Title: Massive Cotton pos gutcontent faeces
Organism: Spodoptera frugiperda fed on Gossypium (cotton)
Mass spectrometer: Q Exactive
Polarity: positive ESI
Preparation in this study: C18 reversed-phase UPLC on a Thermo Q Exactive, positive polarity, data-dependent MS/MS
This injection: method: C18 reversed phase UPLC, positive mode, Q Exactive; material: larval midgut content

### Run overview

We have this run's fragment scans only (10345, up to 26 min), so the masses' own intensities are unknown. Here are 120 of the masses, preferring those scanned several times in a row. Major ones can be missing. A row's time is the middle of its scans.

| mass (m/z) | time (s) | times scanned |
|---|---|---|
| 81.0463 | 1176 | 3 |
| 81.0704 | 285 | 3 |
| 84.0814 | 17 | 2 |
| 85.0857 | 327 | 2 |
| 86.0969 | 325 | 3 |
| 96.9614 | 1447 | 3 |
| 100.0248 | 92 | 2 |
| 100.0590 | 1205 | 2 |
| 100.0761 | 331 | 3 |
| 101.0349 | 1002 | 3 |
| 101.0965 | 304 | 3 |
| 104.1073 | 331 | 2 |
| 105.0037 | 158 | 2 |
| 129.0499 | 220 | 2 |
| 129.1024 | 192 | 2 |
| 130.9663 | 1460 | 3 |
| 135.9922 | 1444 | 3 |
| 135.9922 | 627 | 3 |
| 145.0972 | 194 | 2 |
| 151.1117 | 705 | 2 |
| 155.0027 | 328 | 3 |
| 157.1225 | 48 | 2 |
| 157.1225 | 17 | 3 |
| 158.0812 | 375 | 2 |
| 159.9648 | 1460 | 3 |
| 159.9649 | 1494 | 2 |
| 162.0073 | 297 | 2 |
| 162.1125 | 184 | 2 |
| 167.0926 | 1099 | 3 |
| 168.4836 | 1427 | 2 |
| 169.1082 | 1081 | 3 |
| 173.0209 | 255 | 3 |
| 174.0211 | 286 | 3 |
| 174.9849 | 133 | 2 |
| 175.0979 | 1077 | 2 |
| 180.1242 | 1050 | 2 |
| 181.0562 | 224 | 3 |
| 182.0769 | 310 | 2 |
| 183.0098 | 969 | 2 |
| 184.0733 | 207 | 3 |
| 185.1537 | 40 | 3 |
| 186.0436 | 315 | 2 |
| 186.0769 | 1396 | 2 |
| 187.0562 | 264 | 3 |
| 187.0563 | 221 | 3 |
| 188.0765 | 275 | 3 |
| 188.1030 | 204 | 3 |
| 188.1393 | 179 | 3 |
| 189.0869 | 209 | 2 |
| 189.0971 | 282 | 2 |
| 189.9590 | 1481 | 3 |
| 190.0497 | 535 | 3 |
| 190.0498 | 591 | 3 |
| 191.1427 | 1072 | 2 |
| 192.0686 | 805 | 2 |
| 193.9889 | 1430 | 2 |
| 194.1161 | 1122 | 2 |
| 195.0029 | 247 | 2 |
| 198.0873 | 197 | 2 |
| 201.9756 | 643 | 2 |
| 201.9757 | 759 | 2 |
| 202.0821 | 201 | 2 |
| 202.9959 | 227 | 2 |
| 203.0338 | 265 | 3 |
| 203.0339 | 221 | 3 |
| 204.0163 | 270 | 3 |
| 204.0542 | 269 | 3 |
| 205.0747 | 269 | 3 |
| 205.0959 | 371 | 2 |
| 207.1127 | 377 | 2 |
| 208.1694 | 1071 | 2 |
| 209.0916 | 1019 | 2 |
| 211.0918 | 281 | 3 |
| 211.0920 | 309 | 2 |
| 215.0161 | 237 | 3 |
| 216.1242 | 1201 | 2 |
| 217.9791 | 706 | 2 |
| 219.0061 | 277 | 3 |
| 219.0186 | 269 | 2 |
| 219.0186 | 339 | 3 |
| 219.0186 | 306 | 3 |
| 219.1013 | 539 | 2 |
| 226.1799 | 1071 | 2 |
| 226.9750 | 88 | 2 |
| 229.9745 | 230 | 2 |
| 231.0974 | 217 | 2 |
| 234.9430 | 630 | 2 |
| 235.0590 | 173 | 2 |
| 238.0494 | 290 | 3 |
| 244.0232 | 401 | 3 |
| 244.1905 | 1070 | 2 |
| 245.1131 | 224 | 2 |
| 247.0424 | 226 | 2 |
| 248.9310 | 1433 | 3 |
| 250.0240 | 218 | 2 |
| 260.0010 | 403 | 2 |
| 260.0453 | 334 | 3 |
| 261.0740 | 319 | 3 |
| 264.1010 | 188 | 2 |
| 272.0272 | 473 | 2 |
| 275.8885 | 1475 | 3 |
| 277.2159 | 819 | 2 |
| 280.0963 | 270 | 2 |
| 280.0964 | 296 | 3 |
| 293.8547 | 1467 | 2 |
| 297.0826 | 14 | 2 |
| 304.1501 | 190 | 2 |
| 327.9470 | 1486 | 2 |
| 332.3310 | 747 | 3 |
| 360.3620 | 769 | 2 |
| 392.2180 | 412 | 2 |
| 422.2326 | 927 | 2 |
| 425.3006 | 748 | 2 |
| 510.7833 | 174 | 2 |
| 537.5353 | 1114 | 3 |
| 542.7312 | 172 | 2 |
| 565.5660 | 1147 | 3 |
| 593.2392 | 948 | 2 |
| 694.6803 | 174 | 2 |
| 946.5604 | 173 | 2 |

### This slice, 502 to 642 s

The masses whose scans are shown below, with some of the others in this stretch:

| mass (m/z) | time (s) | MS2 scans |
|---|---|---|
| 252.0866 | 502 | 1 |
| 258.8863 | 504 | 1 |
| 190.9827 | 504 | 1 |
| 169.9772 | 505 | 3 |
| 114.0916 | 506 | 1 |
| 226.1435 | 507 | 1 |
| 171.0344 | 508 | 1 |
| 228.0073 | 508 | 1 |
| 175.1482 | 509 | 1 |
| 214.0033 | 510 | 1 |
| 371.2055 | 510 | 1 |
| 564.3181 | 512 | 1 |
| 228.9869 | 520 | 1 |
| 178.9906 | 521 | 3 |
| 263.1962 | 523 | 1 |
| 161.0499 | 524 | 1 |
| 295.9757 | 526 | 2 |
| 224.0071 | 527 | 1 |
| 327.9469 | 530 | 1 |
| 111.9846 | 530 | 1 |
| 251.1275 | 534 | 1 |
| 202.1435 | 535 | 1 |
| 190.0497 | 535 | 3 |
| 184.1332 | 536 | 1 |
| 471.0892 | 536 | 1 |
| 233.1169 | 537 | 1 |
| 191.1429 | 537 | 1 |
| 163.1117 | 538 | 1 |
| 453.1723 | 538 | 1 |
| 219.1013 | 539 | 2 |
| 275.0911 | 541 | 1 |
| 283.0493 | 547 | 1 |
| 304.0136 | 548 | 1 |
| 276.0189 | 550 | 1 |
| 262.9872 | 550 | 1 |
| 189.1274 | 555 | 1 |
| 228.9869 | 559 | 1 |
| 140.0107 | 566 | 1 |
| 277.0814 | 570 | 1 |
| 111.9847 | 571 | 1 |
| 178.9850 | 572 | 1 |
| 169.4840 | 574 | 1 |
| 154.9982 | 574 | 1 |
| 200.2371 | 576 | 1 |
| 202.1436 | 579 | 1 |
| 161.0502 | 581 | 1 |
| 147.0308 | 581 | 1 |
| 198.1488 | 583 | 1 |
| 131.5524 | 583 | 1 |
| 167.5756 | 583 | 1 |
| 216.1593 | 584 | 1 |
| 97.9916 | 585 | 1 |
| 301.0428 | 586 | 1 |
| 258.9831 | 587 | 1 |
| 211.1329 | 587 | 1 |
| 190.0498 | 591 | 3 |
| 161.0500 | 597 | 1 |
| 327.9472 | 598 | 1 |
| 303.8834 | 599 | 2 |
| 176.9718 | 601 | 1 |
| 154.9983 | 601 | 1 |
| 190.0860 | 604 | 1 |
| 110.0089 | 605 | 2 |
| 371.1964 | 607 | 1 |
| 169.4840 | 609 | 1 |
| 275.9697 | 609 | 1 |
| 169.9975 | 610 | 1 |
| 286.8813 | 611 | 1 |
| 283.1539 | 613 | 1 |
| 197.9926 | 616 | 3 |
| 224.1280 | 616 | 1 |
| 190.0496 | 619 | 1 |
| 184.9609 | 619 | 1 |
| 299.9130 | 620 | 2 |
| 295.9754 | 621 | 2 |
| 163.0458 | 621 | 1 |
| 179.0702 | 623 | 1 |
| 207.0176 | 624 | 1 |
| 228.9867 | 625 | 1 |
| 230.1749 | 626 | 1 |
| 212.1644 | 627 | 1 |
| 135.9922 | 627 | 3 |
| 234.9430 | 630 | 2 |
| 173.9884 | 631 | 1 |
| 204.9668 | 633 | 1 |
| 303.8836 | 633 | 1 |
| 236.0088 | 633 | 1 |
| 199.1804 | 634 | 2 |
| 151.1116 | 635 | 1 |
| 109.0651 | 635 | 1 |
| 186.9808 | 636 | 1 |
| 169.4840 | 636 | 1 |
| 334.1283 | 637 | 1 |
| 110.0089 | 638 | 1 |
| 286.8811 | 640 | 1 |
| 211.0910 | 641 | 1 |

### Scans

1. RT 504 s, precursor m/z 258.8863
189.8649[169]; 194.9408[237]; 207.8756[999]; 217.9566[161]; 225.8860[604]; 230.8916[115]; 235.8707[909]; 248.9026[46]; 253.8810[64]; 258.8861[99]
Reads as iron adduct ion (Fe2C4H5NO5+). Confidence 0.76.

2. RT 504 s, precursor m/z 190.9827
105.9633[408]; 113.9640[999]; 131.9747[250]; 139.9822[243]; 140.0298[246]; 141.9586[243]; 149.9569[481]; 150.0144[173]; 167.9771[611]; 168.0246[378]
Reads as inorganic or metal-containing ion. Confidence 0.80.

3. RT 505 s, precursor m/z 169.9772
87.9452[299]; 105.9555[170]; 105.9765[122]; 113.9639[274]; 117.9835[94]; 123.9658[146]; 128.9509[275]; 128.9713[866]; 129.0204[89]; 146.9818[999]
Reads as inorganic or metal-containing ion. Confidence 0.80.

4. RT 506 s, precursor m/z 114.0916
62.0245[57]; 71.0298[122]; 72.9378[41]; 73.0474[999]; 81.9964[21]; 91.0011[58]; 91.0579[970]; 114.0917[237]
Tentative composition C6H12NO+. This spectrum alone may not be enough to confirm it. Some main peaks are unassigned, so the spectrum may be mixed.

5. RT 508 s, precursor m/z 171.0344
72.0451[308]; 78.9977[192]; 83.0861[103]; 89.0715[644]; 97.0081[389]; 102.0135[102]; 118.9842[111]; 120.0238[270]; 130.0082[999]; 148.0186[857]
Not annotated.

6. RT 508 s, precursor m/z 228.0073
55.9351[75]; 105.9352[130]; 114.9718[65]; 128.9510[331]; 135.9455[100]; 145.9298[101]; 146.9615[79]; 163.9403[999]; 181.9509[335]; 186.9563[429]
Reads as inorganic or metal-containing ion. Confidence 0.80.

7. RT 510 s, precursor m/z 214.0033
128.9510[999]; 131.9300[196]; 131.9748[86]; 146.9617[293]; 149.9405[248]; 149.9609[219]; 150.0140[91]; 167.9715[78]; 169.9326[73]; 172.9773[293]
Reads as inorganic or metal-containing ion. Confidence 0.80.

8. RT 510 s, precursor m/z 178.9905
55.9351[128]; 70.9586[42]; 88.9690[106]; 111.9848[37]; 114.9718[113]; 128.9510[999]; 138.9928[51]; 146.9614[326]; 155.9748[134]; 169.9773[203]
Reads as inorganic or metal-containing ion. Confidence 0.80.

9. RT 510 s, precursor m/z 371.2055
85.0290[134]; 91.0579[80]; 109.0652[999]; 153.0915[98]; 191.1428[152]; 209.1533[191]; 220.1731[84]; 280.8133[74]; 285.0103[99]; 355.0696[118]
C19H31O7+; most likely C19H30O7 as [M+H]+. No structure assigned. Confidence 0.79.
Fragment ions: 191.1428 C13H19O+ | 153.0915 C9H13O2+ | 109.0652 C7H9O+ | 85.0290 C4H5O2+

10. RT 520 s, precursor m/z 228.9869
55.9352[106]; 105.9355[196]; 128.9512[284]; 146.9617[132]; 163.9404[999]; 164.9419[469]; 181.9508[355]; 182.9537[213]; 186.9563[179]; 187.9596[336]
Reads as inorganic or metal-containing ion. Confidence 0.80.

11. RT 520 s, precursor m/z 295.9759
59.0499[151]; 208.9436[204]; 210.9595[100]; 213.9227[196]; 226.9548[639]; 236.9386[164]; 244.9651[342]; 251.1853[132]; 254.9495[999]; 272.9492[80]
Reads as inorganic or metal-containing ion. Confidence 0.80.

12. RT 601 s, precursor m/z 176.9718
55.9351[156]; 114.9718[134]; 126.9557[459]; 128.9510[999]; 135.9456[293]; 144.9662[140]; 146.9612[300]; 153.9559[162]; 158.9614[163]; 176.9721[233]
Reads as inorganic or metal-containing ion. Confidence 0.80.

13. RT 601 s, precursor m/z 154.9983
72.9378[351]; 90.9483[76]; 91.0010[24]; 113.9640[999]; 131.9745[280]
Reads as inorganic or metal-containing ion. Confidence 0.80.

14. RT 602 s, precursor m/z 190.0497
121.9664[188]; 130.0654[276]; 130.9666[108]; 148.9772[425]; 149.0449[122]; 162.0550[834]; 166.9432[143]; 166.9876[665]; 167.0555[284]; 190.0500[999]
C10H8NO3+; most likely C10H7NO3 as [M+H]+. No structure assigned.

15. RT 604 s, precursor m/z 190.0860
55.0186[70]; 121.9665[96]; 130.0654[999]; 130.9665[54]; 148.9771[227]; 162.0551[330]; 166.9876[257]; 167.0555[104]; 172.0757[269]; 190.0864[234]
[M+H]+ of C11H11NO2; a weak lead is Indole-3-propionic acid, O=C(O)CCc1c[nH]c2ccccc12 or something close to it. Confidence 0.56. Class: Indoles and derivatives.
Fragment ions: 190.0864 precursor | 172.0757 C11H10NO+ | 162.0551 C9H8NO2+ | 130.0654 C9H8N+ | 55.0186 C3H3O+
Candidates for C11H11NO2 [M+H]+, with the chance of each: Indole-3-propionic acid, O=C(O)CCc1c[nH]c2ccccc12 (0.35) | something else (0.65)

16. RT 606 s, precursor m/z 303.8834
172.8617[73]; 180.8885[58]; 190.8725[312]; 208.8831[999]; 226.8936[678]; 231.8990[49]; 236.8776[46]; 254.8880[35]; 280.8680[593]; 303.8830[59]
Reads as inorganic or metal-containing ion. Confidence 0.80.

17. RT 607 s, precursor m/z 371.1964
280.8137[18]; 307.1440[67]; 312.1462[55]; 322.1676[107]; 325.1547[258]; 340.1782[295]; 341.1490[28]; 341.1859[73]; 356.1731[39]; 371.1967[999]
C21H27N2O4+; most likely C21H26N2O4 as [M+H]+. No structure assigned. Confidence 0.90.
Fragment ions: 371.1967 precursor | 356.1731 C20H24N2O4+• | 341.1859 C20H25N2O3+ | 340.1782 C20H24N2O3+• | 325.1547 C19H21N2O3+ | 322.1676 C20H22N2O2+• | 307.1440 C19H19N2O2+
Candidates for C21H26N2O4 [M+H]+, with the chance of each: Humantenirine, CC=C1CNC2CC3(C(=O)N(OC)c4cc(OC)ccc43)C3CC1C2CO3 (0.10) | CON1C(=O)C2(c3ccccc31)C1CC3C(CO1)C1C2C3(C(C)O)CN1C (0.06) | CC=C1CN(C)C2CC3(C(=O)N(OC)c4cc(O)ccc43)C3CC1C2CO3 (0.04) | something else (0.80)

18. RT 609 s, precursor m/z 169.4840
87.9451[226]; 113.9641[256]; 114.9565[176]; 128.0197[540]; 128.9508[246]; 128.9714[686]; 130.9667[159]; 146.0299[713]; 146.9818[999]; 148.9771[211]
Not annotated.

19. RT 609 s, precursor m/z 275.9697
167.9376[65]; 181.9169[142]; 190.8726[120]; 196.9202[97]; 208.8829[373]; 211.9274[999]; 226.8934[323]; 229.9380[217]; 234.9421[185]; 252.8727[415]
Reads as inorganic or metal-containing ion. Confidence 0.80.

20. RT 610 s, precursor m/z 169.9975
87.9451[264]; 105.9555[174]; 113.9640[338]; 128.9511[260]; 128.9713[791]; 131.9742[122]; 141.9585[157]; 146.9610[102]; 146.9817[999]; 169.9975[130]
Reads as inorganic or metal-containing ion. Confidence 0.80.

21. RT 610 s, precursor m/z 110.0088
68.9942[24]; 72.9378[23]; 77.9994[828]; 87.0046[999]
Reads as magnesium adduct ion (MgC3H4NO2+). Confidence 0.76.

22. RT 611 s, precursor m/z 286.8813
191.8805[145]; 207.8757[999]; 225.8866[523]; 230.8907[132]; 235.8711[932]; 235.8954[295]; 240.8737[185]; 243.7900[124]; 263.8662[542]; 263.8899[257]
Reads as inorganic or metal-containing ion. Confidence 0.80.

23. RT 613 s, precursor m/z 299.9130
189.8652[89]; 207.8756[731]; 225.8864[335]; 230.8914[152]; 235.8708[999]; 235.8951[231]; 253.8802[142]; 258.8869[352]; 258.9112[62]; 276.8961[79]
Reads as inorganic or metal-containing ion. Confidence 0.80.

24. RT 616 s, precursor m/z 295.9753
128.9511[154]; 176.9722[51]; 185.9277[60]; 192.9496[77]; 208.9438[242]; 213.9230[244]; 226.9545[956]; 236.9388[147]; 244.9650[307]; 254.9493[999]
Reads as inorganic or metal-containing ion. Confidence 0.80.

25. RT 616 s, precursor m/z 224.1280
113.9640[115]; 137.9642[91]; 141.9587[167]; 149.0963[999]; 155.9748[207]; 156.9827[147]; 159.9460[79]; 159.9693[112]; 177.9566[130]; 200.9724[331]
Ion formula C12H18NO3+; adduct and structure open. Some main peaks are unassigned, so the spectrum may be mixed.

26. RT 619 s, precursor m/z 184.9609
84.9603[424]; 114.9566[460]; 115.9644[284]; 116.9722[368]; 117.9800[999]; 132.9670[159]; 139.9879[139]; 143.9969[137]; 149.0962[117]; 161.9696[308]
Reads as inorganic or metal-containing ion. Confidence 0.80.

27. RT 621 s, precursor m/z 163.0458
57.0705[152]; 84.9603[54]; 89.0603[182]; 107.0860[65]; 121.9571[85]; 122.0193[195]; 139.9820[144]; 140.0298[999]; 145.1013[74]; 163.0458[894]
Unassigned.

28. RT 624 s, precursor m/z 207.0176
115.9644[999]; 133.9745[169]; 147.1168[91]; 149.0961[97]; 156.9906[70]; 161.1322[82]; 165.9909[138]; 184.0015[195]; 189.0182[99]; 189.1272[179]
Reads as inorganic or metal-containing ion. This scan alone may not settle the call. Confidence 0.78.

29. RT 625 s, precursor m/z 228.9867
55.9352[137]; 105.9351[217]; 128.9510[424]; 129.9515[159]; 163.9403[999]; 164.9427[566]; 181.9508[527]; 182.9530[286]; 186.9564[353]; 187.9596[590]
Reads as inorganic or metal-containing ion. Confidence 0.80.

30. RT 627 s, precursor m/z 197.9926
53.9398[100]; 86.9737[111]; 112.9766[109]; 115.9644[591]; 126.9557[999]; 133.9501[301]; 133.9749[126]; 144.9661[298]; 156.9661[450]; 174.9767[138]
Reads as inorganic or metal-containing ion. Confidence 0.80.

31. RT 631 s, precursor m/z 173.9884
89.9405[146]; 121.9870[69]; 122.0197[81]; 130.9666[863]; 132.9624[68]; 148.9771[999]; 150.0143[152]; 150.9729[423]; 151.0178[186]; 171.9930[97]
Reads as inorganic or metal-containing ion. Confidence 0.80.

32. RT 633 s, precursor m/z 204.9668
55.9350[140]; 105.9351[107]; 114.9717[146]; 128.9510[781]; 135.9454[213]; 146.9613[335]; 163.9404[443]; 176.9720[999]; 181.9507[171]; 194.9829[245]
Reads as inorganic or metal-containing ion. Confidence 0.80.

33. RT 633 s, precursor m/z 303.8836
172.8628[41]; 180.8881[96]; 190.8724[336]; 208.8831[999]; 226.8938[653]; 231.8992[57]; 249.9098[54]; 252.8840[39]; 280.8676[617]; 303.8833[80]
Reads as inorganic or metal-containing ion. Confidence 0.80.

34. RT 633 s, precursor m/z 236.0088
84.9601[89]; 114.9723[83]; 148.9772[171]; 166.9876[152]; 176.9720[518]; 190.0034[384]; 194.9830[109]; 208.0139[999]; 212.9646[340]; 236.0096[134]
Reads as inorganic or metal-containing ion. Confidence 0.80.

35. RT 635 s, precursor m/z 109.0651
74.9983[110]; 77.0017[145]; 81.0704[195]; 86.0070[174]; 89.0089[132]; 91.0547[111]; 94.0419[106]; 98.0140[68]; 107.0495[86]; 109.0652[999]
C7H9O+; most likely C7H8O as [M+H]+. No structure assigned.

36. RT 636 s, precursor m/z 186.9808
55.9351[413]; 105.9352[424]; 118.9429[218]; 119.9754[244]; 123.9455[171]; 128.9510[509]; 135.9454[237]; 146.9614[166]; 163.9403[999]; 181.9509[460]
Reads as inorganic or metal-containing ion. Confidence 0.80.

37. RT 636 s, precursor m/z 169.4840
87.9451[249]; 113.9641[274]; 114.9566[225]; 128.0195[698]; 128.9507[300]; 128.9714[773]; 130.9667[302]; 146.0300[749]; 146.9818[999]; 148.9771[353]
No confident match or formula.

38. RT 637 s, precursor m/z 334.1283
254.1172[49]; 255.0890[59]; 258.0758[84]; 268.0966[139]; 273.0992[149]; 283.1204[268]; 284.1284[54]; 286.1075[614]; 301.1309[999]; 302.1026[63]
Tentative composition C17H20NO6+.

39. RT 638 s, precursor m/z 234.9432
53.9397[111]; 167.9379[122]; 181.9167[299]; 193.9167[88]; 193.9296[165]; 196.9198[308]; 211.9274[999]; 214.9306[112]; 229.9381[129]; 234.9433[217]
Reads as inorganic or metal-containing ion. Confidence 0.80.

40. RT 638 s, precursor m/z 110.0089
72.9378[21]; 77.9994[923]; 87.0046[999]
Reads as magnesium adduct ion (MgC3H4NO2+). Confidence 0.76.

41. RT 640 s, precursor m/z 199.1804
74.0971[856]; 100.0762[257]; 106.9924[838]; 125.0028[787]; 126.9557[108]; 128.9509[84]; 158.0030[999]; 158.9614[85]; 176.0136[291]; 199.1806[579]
Tentative composition C11H23N2O+. Some main peaks are unassigned, so the spectrum may be mixed.

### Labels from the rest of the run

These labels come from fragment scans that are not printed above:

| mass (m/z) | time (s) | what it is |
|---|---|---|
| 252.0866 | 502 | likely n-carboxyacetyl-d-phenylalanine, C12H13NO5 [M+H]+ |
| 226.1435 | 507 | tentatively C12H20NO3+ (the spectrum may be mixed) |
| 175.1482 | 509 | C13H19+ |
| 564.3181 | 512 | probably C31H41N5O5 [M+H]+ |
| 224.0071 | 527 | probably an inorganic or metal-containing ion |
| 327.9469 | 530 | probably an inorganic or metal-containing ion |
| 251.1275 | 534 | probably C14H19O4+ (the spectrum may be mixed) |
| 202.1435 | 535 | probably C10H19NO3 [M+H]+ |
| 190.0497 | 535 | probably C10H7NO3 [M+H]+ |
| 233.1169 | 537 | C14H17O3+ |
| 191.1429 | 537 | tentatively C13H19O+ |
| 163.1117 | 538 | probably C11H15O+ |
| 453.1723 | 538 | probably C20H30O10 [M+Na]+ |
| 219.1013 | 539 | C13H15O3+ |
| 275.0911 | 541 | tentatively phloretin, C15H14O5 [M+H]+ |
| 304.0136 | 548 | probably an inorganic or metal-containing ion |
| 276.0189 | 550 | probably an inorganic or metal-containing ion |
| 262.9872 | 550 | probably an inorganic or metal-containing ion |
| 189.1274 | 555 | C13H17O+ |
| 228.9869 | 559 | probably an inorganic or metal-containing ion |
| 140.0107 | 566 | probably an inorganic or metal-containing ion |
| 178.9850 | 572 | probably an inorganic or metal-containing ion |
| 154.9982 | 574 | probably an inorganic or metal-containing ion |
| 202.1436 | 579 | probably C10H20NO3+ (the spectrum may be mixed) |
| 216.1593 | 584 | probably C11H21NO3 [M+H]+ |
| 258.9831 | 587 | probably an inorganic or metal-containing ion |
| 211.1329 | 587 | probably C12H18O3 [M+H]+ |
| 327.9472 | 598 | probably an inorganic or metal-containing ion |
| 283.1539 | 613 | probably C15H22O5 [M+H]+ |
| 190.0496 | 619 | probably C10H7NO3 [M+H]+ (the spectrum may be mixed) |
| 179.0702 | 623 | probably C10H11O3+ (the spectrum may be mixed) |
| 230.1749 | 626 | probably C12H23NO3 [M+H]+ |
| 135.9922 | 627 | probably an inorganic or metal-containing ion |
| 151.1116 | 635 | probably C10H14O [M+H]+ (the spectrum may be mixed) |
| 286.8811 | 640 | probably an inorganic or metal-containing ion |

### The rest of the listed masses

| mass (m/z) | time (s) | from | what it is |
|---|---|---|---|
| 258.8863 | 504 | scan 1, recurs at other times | probably an iron adduct ion (perhaps background, or a peak's tail) |
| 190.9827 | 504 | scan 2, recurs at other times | probably an inorganic or metal-containing ion (perhaps background, or a peak's tail) |
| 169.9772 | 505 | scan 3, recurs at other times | probably an inorganic or metal-containing ion (perhaps background, or a peak's tail) |
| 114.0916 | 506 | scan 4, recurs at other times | tentatively C6H12NO+ (the spectrum may be mixed) (perhaps background, or a peak's tail) |
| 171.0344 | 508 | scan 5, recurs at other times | unlabelled (perhaps background, or a peak's tail) |
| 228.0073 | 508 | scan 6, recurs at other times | probably an inorganic or metal-containing ion (perhaps background, or a peak's tail) |
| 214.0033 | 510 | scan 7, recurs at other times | probably an inorganic or metal-containing ion (perhaps background, or a peak's tail) |
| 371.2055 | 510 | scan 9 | probably C19H30O7 [M+H]+ |
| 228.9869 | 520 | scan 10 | probably an inorganic or metal-containing ion |
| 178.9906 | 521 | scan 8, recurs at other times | probably an inorganic or metal-containing ion (perhaps background, or a peak's tail) |
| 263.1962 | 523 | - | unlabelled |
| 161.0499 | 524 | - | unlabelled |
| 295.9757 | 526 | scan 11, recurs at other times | probably an inorganic or metal-containing ion (perhaps background, or a peak's tail) |
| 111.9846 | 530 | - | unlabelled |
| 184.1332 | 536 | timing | probably [M+H-H2O]+ of the molecule that gives 202.1435 (C10H19NO3) |
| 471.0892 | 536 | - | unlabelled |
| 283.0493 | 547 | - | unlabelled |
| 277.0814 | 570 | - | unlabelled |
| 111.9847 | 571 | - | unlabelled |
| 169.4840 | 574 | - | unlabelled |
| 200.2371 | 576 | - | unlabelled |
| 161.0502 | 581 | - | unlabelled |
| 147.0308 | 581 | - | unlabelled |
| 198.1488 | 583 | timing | probably [M+H-H2O]+ of the molecule that gives 216.1593 (C11H21NO3) |
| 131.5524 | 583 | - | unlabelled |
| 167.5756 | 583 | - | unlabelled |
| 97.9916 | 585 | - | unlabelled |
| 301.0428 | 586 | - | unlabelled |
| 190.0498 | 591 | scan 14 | probably C10H7NO3 [M+H]+ |
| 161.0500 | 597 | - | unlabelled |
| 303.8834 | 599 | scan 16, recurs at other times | probably an inorganic or metal-containing ion (perhaps background, or a peak's tail) |
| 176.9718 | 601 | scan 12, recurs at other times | probably an inorganic or metal-containing ion (perhaps background, or a peak's tail) |
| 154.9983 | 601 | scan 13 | probably an inorganic or metal-containing ion |
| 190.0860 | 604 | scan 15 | tentatively Indole-3-propionic acid or an isomer, C11H11NO2 [M+H]+ |
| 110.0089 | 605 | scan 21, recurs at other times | probably a magnesium adduct ion (perhaps background, or a peak's tail) |
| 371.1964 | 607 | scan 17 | probably C21H26N2O4 [M+H]+ |
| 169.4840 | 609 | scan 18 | unlabelled |
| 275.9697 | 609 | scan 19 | probably an inorganic or metal-containing ion |
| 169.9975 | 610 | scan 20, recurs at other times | probably an inorganic or metal-containing ion (perhaps background, or a peak's tail) |
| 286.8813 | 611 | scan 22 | probably an inorganic or metal-containing ion |
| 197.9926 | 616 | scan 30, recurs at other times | probably an inorganic or metal-containing ion (perhaps background, or a peak's tail) |
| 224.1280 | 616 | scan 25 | probably C12H18NO3+ (the spectrum may be mixed) |
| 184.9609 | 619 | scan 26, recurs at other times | probably an inorganic or metal-containing ion (perhaps background, or a peak's tail) |
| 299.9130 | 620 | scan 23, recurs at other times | probably an inorganic or metal-containing ion (perhaps background, or a peak's tail) |
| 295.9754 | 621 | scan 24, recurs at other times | probably an inorganic or metal-containing ion (perhaps background, or a peak's tail) |
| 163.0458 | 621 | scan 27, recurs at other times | unlabelled (perhaps background, or a peak's tail) |
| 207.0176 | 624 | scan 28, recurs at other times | probably an inorganic or metal-containing ion (perhaps background, or a peak's tail) |
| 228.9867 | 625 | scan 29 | probably an inorganic or metal-containing ion |
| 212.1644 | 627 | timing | probably [M+H-H2O]+ of the molecule that gives 230.1749 (C12H23NO3) |
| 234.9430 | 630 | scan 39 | probably an inorganic or metal-containing ion |
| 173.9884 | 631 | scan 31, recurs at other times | probably an inorganic or metal-containing ion (perhaps background, or a peak's tail) |
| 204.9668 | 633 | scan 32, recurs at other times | probably an inorganic or metal-containing ion (perhaps background, or a peak's tail) |
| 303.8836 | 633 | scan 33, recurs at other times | probably an inorganic or metal-containing ion (perhaps background, or a peak's tail) |
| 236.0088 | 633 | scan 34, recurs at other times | probably an inorganic or metal-containing ion (perhaps background, or a peak's tail) |
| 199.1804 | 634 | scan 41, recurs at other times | tentatively C11H23N2O+ (the spectrum may be mixed) (perhaps background, or a peak's tail) |
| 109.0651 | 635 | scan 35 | probably C7H8O [M+H]+ |
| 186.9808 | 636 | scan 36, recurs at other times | probably an inorganic or metal-containing ion (perhaps background, or a peak's tail) |
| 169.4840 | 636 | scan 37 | unlabelled |
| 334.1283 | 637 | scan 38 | tentatively C17H20NO6+ |
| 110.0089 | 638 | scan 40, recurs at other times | probably a magnesium adduct ion (perhaps background, or a peak's tail) |
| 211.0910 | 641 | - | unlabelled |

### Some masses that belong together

- At 535 s, 2 masses probably come from one molecule, C10H19NO3: 202.1435 [M+H]+ and 184.1332 [M+H-H2O]+.
- At 584 s, 2 masses probably come from one molecule, C11H21NO3: 216.1593 [M+H]+ and 198.1488 [M+H-H2O]+.
- At 626 s, 2 masses probably come from one molecule, C12H23NO3: 230.1749 [M+H]+ and 212.1644 [M+H-H2O]+.